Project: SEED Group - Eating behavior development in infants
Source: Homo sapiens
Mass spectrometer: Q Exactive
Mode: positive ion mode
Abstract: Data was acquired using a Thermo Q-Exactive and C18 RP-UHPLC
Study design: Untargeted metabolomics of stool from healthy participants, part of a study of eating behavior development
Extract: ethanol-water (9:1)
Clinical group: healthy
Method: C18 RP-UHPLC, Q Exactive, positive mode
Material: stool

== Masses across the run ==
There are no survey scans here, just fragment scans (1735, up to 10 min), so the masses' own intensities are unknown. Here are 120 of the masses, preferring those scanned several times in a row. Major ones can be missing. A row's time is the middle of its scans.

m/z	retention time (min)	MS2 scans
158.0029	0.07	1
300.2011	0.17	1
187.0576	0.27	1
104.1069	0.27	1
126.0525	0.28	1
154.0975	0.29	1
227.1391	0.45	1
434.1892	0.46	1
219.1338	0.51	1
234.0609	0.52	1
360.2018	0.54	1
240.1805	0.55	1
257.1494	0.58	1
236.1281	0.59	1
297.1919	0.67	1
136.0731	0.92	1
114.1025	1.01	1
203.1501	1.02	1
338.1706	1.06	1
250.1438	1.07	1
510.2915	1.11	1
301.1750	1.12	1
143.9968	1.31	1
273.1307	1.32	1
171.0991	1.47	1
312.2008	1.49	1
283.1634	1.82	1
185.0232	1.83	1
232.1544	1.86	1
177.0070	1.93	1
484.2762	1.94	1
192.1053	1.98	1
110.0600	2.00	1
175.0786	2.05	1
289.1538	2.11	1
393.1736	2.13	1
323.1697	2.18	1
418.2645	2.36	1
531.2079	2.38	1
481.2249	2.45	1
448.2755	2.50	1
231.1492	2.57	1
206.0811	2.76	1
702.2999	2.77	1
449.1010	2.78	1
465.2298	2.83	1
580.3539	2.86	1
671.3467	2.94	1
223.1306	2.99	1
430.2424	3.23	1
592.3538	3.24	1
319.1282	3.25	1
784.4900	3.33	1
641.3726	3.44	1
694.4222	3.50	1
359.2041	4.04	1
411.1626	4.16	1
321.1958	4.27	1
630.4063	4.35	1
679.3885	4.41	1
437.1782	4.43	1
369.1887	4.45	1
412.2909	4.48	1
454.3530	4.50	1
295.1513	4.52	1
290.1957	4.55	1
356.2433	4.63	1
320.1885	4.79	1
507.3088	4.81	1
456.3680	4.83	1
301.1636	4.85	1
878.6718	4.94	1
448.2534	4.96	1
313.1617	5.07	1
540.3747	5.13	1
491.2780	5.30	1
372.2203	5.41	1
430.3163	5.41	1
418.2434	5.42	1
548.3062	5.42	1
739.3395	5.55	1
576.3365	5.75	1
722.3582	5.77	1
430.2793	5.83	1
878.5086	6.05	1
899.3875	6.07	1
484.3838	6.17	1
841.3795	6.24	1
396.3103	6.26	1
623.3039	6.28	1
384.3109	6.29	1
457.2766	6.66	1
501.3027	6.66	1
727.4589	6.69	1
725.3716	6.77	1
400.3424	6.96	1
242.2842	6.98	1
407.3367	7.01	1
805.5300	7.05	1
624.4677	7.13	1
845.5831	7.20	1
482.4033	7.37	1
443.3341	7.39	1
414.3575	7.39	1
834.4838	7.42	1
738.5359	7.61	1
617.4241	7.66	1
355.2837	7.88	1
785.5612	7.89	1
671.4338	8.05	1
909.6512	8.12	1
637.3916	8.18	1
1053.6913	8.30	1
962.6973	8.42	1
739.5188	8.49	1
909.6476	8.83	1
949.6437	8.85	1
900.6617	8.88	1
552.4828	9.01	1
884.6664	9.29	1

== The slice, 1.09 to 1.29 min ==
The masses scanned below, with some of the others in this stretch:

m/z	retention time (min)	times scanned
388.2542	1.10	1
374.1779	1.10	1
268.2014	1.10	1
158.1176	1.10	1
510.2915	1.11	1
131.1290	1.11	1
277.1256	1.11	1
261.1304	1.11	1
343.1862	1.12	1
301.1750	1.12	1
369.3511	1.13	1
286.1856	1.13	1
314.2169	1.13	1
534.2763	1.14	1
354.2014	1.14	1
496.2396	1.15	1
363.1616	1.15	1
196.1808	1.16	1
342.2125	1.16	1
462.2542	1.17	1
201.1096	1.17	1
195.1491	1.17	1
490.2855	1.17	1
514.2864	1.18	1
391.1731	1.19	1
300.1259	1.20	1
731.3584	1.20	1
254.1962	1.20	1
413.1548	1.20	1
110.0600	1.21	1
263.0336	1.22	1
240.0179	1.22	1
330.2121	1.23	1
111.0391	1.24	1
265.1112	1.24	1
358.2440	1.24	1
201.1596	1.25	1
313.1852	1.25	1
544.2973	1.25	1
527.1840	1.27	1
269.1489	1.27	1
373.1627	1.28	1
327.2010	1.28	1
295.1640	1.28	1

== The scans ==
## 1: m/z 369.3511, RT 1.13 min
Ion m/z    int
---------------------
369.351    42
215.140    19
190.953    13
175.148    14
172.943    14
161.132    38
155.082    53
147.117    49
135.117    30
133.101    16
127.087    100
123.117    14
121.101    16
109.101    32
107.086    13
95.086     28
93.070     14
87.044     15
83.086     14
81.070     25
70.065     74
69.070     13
Fragments with one fitting formula: 161.132 C12H17+, 155.082 C7H11N2O2+, 147.117 C11H15+, 135.117 C10H15+, 127.087 C6H11N2O+, 123.117 C9H15+, 121.101 C9H13+, 109.101 C8H13+, 107.086 C8H11+, 95.086 C7H11+, 93.070 C7H9+, 87.044 C4H7O2+, 83.086 C6H11+, 81.070 C6H9+, 70.065 C4H8N+, 69.070 C5H9+. Often a marker: 70.065 (proline immonium); isomers are possible.

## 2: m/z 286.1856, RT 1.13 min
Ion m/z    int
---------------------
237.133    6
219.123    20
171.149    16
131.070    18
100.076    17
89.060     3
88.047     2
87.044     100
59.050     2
Tentative composition C11H28NO7+. Confidence 0.71.
Peak assignments: 87.044 = C4H7O2+; 131.070 = C6H11O3+; 219.123 = C10H19O5+; 237.133 = C10H21O6+
Candidates for C11H24O7 [M+NH4]+, with the chance of each: COC(O)COCCOCCOCCOCCO (0.15); none of these (0.85)

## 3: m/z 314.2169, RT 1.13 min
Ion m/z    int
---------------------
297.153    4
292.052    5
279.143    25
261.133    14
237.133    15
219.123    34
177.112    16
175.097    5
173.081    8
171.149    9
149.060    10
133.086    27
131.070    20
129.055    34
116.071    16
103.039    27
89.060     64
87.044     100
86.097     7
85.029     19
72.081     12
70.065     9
Tentative composition C13H32NO7+. Confidence 0.62.
Peak assignments: 85.029 = C4H5O2+; 87.044 = C4H7O2+; 89.060 = C4H9O2+; 103.039 = C4H7O3+; 129.055 = C6H9O3+; 131.070 = C6H11O3+; 149.060 = C9H9O2+; 219.123 = C10H19O5+; 237.133 = C10H21O6+

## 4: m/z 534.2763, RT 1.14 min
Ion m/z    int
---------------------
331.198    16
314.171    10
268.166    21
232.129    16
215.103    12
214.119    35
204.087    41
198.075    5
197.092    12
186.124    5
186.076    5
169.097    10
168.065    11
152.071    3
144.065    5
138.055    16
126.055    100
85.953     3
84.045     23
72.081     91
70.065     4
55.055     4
Ion C22H40N5O10+, likely [M+H]+ of C22H39N5O10; structure open. Confidence 0.99. Class: Saccharolipids.
Peak assignments: 72.081 = C4H10N+; 84.045 = C4H6NO+; 126.055 = C6H8NO2+; 138.055 = C7H8NO2+; 144.065 = C6H10NO3+; 168.065 = C8H10NO3+; 169.097 = C8H13N2O2+; 186.076 = C8H12NO4+; 186.124 = C8H16N3O2+; 197.092 = C9H13N2O3+; 198.075 = C9H12NO4+; 204.087 = C8H14NO5+; 214.119 = C9H16N3O3+; 215.103 = C9H15N2O4+; 232.129 = C9H18N3O4+; 268.166 = C13H22N3O3+; 314.171 = C14H24N3O5+; 331.198 = C14H27N4O5+
Candidates for C22H39N5O10 [M+H]+, with the chance of each: CC(=O)NC1C(NC(=O)CC(NC(=O)C(N)C(C)C)C(=O)NC(C(=O)O)C(C)C)OC(CO)C(O)C1O (in silico) (0.14); none of these (0.86)

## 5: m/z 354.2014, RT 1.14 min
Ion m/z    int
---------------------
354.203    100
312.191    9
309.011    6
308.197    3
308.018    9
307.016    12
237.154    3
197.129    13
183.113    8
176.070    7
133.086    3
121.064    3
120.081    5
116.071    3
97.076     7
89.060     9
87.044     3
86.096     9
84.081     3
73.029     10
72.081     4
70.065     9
Losses from the precursor: C2H2O to 312.191, CH2O2 to 308.197. Fragments with one fitting formula: 120.081 C8H10N+, 116.071 C5H10NO2+, 97.076 C5H9N2+, 89.060 C4H9O2+, 87.044 C4H7O2+, 86.096 C5H12N+, 84.081 C5H10N+, 73.029 C3H5O2+, 72.081 C4H10N+, 70.065 C4H8N+. Often a marker: 120.081 (phenylalanine immonium), 89.060 (polyethylene glycol unit), 86.096 (leucine or isoleucine immonium); isomers are possible.

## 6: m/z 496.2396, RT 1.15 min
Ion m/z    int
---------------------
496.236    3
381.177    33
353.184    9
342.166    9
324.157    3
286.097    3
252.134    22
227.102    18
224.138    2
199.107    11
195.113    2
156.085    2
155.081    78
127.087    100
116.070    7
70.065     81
Ion C22H34N5O8+, likely [M+H]+ of C22H33N5O8; structure open. Confidence 0.96. Class: Polypeptides.
Peak assignments: 70.065 = C4H8N+; 116.070 = C5H10NO2+; 127.087 = C6H11N2O+; 155.081 = C7H11N2O2+; 199.107 = C9H15N2O3+; 227.102 = C10H15N2O4+; 252.134 = C12H18N3O3+; 342.166 = C15H24N3O6+; 381.177 = C17H25N4O6+; 496.236 = precursor
Candidates for C22H33N5O8 [M+H]+, with the chance of each: NCC(=O)N1CCCC1C(=O)N1CCCC1C(=O)NC(CCC(=O)O)C(=O)N1CCCC1C(=O)O (in silico) (0.20); none of these (0.80)

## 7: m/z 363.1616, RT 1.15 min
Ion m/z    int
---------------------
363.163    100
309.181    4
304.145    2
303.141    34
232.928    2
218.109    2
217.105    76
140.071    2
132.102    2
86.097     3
Ion C14H28NaO9+, likely [M+Na]+ of C14H28O9; structure open. Confidence 0.90.
Peak assignments: 217.105 = C8H18NaO5+; 303.141 = C12H24NaO7+ (C2H4O2 lost); 363.163 = precursor
Candidates for C14H28O9 [M+Na]+, with the chance of each: CC1OC(OCCOCCOCCOCCO)C(O)C(O)C1O (in silico) (0.14); none of these (0.86)

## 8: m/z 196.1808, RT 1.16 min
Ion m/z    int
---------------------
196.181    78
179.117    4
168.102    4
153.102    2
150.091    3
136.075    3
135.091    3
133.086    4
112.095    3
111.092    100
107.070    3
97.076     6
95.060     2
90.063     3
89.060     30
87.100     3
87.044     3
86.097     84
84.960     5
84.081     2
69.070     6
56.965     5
Tentative composition C11H22N3+. Confidence 0.51.
Peak assignments: 69.070 = C5H9+; 86.097 = C5H12N+; 97.076 = C5H9N2+ (C6H13N lost); 111.092 = C6H11N2+ (C5H11N lost); 196.181 = precursor
Candidates for C11H21N3 [M+H]+, with the chance of each: di(piperidin-1-yl)methanimine, N=C(N1CCCCC1)N1CCCCC1 (0.23); none of these (0.77)

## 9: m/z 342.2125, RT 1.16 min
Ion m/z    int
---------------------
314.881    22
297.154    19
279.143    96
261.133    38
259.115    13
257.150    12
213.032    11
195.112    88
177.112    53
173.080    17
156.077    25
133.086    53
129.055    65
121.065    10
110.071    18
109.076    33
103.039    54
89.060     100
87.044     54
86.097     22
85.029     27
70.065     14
Ion formula C14H32NO8+; adduct and structure open. Confidence 0.94.
Peak assignments: 85.029 = C4H5O2+; 87.044 = C4H7O2+; 89.060 = C4H9O2+; 103.039 = C4H7O3+; 121.065 = C8H9O+; 129.055 = C6H9O3+; 173.080 = C8H13O4+; 177.112 = C8H17O4+; 261.133 = C12H21O6+; 279.143 = C12H23O7+; 297.154 = C12H25O8+ (C2H7N lost)

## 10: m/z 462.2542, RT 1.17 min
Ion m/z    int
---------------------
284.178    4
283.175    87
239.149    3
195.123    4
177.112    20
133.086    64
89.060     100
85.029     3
Ion C18H40NO12+, likely [M+NH4]+ of C18H36O12; structure open. Confidence 0.98. Class: Organooxygen compounds.
Peak assignments: 89.060 = C4H9O2+; 177.112 = C8H17O4+; 283.175 = C12H27O7+
Candidates for C18H36O12 [M+NH4]+, with the chance of each: OCCOCCOCCOCCOCCOCCOC1OC(CO)C(O)C(O)C1O (in silico) (0.20); none of these (0.80)

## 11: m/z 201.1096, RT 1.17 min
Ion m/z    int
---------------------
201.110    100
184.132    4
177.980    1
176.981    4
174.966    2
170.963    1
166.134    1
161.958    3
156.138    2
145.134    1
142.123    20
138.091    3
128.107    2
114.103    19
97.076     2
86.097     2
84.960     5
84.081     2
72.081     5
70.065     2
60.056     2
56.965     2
Fragments with one fitting formula: 97.076 C5H9N2+, 84.081 C5H10N+, 72.081 C4H10N+, 70.065 C4H8N+.

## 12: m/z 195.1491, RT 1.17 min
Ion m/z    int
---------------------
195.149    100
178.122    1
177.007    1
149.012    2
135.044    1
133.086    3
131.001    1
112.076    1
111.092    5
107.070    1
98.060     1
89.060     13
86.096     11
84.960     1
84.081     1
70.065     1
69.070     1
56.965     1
Ion formula C11H19N2O+; adduct and structure open. Another ion of the same compound would help confirm this.

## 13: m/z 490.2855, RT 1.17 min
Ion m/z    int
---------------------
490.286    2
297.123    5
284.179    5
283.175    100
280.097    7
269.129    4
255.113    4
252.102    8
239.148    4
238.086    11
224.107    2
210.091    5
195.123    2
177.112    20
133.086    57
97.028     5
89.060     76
Tentative composition C20H44NO12+. Another ion of the same compound would help confirm this. Confidence 0.75.
Peak assignments: 89.060 = C4H9O2+; 97.028 = C5H5O2+; 177.112 = C8H17O4+; 210.091 = C14H12NO+; 238.086 = C15H12NO2+; 252.102 = C16H14NO2+; 283.175 = C12H27O7+; 490.286 = precursor

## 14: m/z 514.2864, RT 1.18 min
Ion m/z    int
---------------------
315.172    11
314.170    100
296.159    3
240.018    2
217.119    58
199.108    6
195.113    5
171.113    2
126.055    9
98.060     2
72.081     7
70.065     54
Ion C23H40N5O8+, likely [M+H]+ of C23H39N5O8; structure open. Confidence 0.78. Class: Polypeptides.
Peak assignments: 70.065 = C4H8N+; 72.081 = C4H10N+; 126.055 = C6H8NO2+; 195.113 = C10H15N2O2+; 199.108 = C9H15N2O3+; 217.119 = C9H17N2O4+; 314.170 = C14H24N3O5+

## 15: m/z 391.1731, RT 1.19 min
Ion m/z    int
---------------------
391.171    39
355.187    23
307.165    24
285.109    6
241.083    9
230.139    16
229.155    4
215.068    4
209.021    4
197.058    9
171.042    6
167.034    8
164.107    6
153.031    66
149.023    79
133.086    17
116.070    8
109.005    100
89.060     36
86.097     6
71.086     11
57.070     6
Fragments with one fitting formula: 164.107 C10H14NO+, 116.070 C5H10NO2+, 89.060 C4H9O2+, 86.097 C5H12N+, 71.086 C5H11+, 57.070 C4H9+. Often a marker: 89.060 (polyethylene glycol unit); isomers are possible.

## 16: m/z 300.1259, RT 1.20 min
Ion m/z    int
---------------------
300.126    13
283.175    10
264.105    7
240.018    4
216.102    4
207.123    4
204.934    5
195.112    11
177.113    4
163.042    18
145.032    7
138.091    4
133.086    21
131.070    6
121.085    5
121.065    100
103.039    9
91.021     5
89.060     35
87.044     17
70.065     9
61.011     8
Tentative formulas, best first: C14H22NO4S+, score 0.56. If right, neutral C14H21NO4S, [M+H]+. If C14H22NO4S+: fragment formulas: 264.105 C14H18NO2S+, 163.042 C6H11O3S+, 145.032 C6H9O2S+, 138.091 C8H12NO+, 131.070 C6H11O3+, 121.065 C8H9O+, 103.039 C4H7O3+, 91.021 C3H7OS+, 87.044 C4H7O2+, 70.065 C4H8N+, 61.011 C2H5S+.

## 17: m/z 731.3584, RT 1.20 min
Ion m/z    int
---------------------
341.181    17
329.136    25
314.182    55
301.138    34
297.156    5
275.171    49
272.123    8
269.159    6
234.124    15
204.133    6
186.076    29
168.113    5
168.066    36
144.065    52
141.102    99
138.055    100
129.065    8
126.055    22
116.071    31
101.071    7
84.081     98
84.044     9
Fragments with one fitting formula: 168.066 C8H10NO3+, 144.065 C6H10NO3+, 141.102 C7H13N2O+, 138.055 C7H8NO2+, 129.065 C5H9N2O2+, 116.071 C5H10NO2+, 101.071 C4H9N2O+, 84.081 C5H10N+, 84.044 C4H6NO+. Often a marker: 84.081 (lysine or pipecolate immonium); isomers are possible.

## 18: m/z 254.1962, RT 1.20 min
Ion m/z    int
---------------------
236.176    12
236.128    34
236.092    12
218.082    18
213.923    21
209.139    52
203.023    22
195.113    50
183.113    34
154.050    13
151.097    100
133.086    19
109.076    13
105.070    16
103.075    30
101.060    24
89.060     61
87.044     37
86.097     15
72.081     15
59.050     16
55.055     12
Ion C11H28NO5+, likely [M+NH4]+ of C11H24O5; structure open. A better scan would help confirm this. Confidence 0.78.
Peak assignments: 55.055 = C4H7+; 59.050 = C3H7O+; 87.044 = C4H7O2+; 89.060 = C4H9O2+; 101.060 = C5H9O2+; 103.075 = C5H11O2+; 105.070 = C8H9+; 151.097 = C6H15O4+; 209.139 = C9H21O5+ (C2H7N lost)

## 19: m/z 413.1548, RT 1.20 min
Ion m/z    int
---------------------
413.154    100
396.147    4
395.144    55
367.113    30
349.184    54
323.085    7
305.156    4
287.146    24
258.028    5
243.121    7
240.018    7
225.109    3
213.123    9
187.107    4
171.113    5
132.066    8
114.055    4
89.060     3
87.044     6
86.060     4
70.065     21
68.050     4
Losses from the precursor: H2O to 395.144, C2H6O to 367.113. Fragments with one fitting formula: 132.066 C5H10NO3+, 114.055 C5H8NO2+, 89.060 C4H9O2+, 87.044 C4H7O2+, 86.060 C4H8NO+, 70.065 C4H8N+, 68.050 C4H6N+. Often a marker: 70.065 (proline immonium); isomers are possible.

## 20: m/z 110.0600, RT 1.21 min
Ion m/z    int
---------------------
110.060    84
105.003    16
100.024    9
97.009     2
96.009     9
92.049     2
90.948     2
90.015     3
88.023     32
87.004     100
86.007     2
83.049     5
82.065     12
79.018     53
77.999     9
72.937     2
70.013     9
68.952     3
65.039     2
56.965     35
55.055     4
Tentative composition C6H8NO+. A better scan would help confirm this. Much of the strong signal is not assigned to this ion.

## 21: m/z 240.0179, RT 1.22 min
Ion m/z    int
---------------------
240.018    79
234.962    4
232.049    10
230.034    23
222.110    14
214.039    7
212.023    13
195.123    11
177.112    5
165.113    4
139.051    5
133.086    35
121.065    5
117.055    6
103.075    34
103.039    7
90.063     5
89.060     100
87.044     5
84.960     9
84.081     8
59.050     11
Losses from the precursor: CO to 212.023. Fragments with one fitting formula: 117.055 C5H9O3+, 103.039 C4H7O3+, 89.060 C4H9O2+, 84.081 C5H10N+, 59.050 C3H7O+. Often a marker: 89.060 (polyethylene glycol unit); isomers are possible.

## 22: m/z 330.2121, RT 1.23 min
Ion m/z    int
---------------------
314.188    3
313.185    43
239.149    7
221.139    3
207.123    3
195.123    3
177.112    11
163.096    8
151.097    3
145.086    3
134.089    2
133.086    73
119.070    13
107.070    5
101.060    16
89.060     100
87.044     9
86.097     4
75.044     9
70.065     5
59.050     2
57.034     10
Ion C13H32NO8+, likely [M+NH4]+ of C13H28O8; structure open. Confidence 0.96. Class: Glycerolipids.
Peak assignments: 57.034 = C3H5O+; 75.044 = C3H7O2+; 87.044 = C4H7O2+; 89.060 = C4H9O2+; 101.060 = C5H9O2+; 107.070 = C4H11O3+; 119.070 = C5H11O3+; 163.096 = C7H15O4+; 177.112 = C8H17O4+; 239.149 = C10H23O6+ (C3H9NO2 lost); 313.185 = C13H29O8+ (NH3 lost)
Candidates for C13H28O8 [M+NH4]+, with the chance of each: OCCOCCOCCOCC(O)COCCOCCO (in silico) (0.07); OCCOCCOCCOCCOCC(O)COCCO (in silico) (0.04); pentaerythritol ethoxylate (3/4 EO/OH), OCCOCC(COCCO)(COCCO)COCCO (0.03); none of these (0.86)

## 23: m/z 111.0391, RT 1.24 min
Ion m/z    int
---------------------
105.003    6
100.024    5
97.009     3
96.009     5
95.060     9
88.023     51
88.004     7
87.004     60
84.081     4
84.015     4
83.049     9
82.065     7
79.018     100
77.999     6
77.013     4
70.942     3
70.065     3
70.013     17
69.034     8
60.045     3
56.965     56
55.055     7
No confident match or formula.

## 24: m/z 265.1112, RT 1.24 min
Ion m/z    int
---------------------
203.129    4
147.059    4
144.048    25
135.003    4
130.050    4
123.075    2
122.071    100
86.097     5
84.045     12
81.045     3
Tentative composition C12H17N4OS+. Confidence 0.80.
Peak assignments: 84.045 = C4H6NO+; 86.097 = C5H12N+; 122.071 = C6H8N3+; 144.048 = C6H10NOS+; 147.059 = C5H11N2OS+; 203.129 = C11H15N4+ (CH2OS lost)

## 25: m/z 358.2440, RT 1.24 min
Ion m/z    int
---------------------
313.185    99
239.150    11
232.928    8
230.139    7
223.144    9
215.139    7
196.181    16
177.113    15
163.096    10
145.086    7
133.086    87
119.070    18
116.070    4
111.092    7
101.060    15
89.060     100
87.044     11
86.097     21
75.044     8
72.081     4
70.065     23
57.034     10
Tentative composition C15H36NO8+. A better scan would help confirm this. Confidence 0.71.
Peak assignments: 57.034 = C3H5O+; 75.044 = C3H7O2+; 87.044 = C4H7O2+; 89.060 = C4H9O2+; 101.060 = C5H9O2+; 119.070 = C5H11O3+; 145.086 = C7H13O3+; 163.096 = C7H15O4+; 177.113 = C8H17O4+; 239.150 = C10H23O6+; 313.185 = C13H29O8+ (C2H7N lost)

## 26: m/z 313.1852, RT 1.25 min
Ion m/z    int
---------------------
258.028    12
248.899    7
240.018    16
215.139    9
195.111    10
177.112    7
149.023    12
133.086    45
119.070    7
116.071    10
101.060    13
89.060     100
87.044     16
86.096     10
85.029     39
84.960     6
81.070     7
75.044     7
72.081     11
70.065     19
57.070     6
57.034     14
Appears at about the same time as scan 22, and together they fit one molecule, C13H28O8, as [M+NH4]+ there and [M+H]+ here. Without that clue: Fragments with one fitting formula: 119.070 C5H11O3+, 116.071 C5H10NO2+, 101.060 C5H9O2+, 89.060 C4H9O2+, 87.044 C4H7O2+, 86.096 C5H12N+, 85.029 C4H5O2+, 81.070 C6H9+, 75.044 C3H7O2+, 72.081 C4H10N+, 70.065 C4H8N+, 57.070 C4H9+, 57.034 C3H5O+. Often a marker: 89.060 (polyethylene glycol unit), 70.065 (proline immonium); isomers are possible.

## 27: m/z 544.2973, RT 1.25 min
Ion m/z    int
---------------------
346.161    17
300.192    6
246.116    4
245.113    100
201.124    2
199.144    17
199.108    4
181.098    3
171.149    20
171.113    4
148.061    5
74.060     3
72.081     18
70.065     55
Ion C24H42N5O9+, likely [M+H]+ of C24H41N5O9; structure open. Confidence 1.00. Class: Polypeptides.
Peak assignments: 70.065 = C4H8N+; 72.081 = C4H10N+; 148.061 = C5H10NO4+; 171.113 = C8H15N2O2+; 171.149 = C9H19N2O+; 199.108 = C9H15N2O3+; 199.144 = C10H19N2O2+; 245.113 = C10H17N2O5+; 300.192 = C14H26N3O4+; 346.161 = C14H24N3O7+
Candidates for C24H41N5O9 [M+H]+, with the chance of each: CC(C)C(N)C(=O)NC(C(=O)NC(C(=O)N1CCCC1C(=O)NC(CCC(=O)O)C(=O)O)C(C)O)C(C)C (in silico) (0.16); none of these (0.84)

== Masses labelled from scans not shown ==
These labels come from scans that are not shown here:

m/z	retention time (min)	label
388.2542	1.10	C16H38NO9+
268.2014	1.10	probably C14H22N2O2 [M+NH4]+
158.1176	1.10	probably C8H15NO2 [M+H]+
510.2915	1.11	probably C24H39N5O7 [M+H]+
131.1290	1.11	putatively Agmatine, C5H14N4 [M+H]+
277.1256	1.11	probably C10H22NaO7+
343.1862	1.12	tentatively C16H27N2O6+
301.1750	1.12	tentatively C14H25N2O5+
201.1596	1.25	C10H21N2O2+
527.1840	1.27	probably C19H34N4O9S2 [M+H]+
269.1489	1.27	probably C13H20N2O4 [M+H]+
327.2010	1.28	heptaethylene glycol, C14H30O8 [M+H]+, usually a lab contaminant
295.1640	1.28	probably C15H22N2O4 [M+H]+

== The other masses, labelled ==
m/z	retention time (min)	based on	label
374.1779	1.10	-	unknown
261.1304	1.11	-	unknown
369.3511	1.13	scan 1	unknown
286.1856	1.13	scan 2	tentatively C11H28NO7+
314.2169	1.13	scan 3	tentatively C13H32NO7+
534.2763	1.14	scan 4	probably C22H39N5O10 [M+H]+
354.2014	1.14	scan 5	unknown
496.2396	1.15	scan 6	probably C22H33N5O8 [M+H]+
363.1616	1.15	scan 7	probably C14H28O9 [M+Na]+
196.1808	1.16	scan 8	tentatively C11H22N3+
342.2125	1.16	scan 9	C14H32NO8+
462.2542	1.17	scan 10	probably C18H36O12 [M+NH4]+
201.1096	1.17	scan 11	unknown
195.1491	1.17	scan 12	probably C11H19N2O+
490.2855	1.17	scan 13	tentatively C20H44NO12+
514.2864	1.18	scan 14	probably C23H39N5O8 [M+H]+
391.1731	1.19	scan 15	unknown
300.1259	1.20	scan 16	unknown
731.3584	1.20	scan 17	unknown
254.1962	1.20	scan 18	probably C11H24O5 [M+NH4]+
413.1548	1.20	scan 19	unknown
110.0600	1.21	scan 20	tentatively C6H8NO+ (the spectrum may be mixed)
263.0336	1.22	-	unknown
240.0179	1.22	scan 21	unknown
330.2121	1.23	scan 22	probably C13H28O8 [M+NH4]+
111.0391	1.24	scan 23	unknown
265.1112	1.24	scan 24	tentatively C12H17N4OS+
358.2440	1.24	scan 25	tentatively C15H36NO8+
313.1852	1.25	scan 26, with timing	probably [M+H]+ of the molecule that gives 330.2121 (C13H28O8)
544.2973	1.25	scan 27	probably C24H41N5O9 [M+H]+
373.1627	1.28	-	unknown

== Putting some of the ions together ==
- At 1.23 min, 2 masses probably come from one molecule, C13H28O8: 330.2121 [M+NH4]+ and 313.1852 [M+H]+.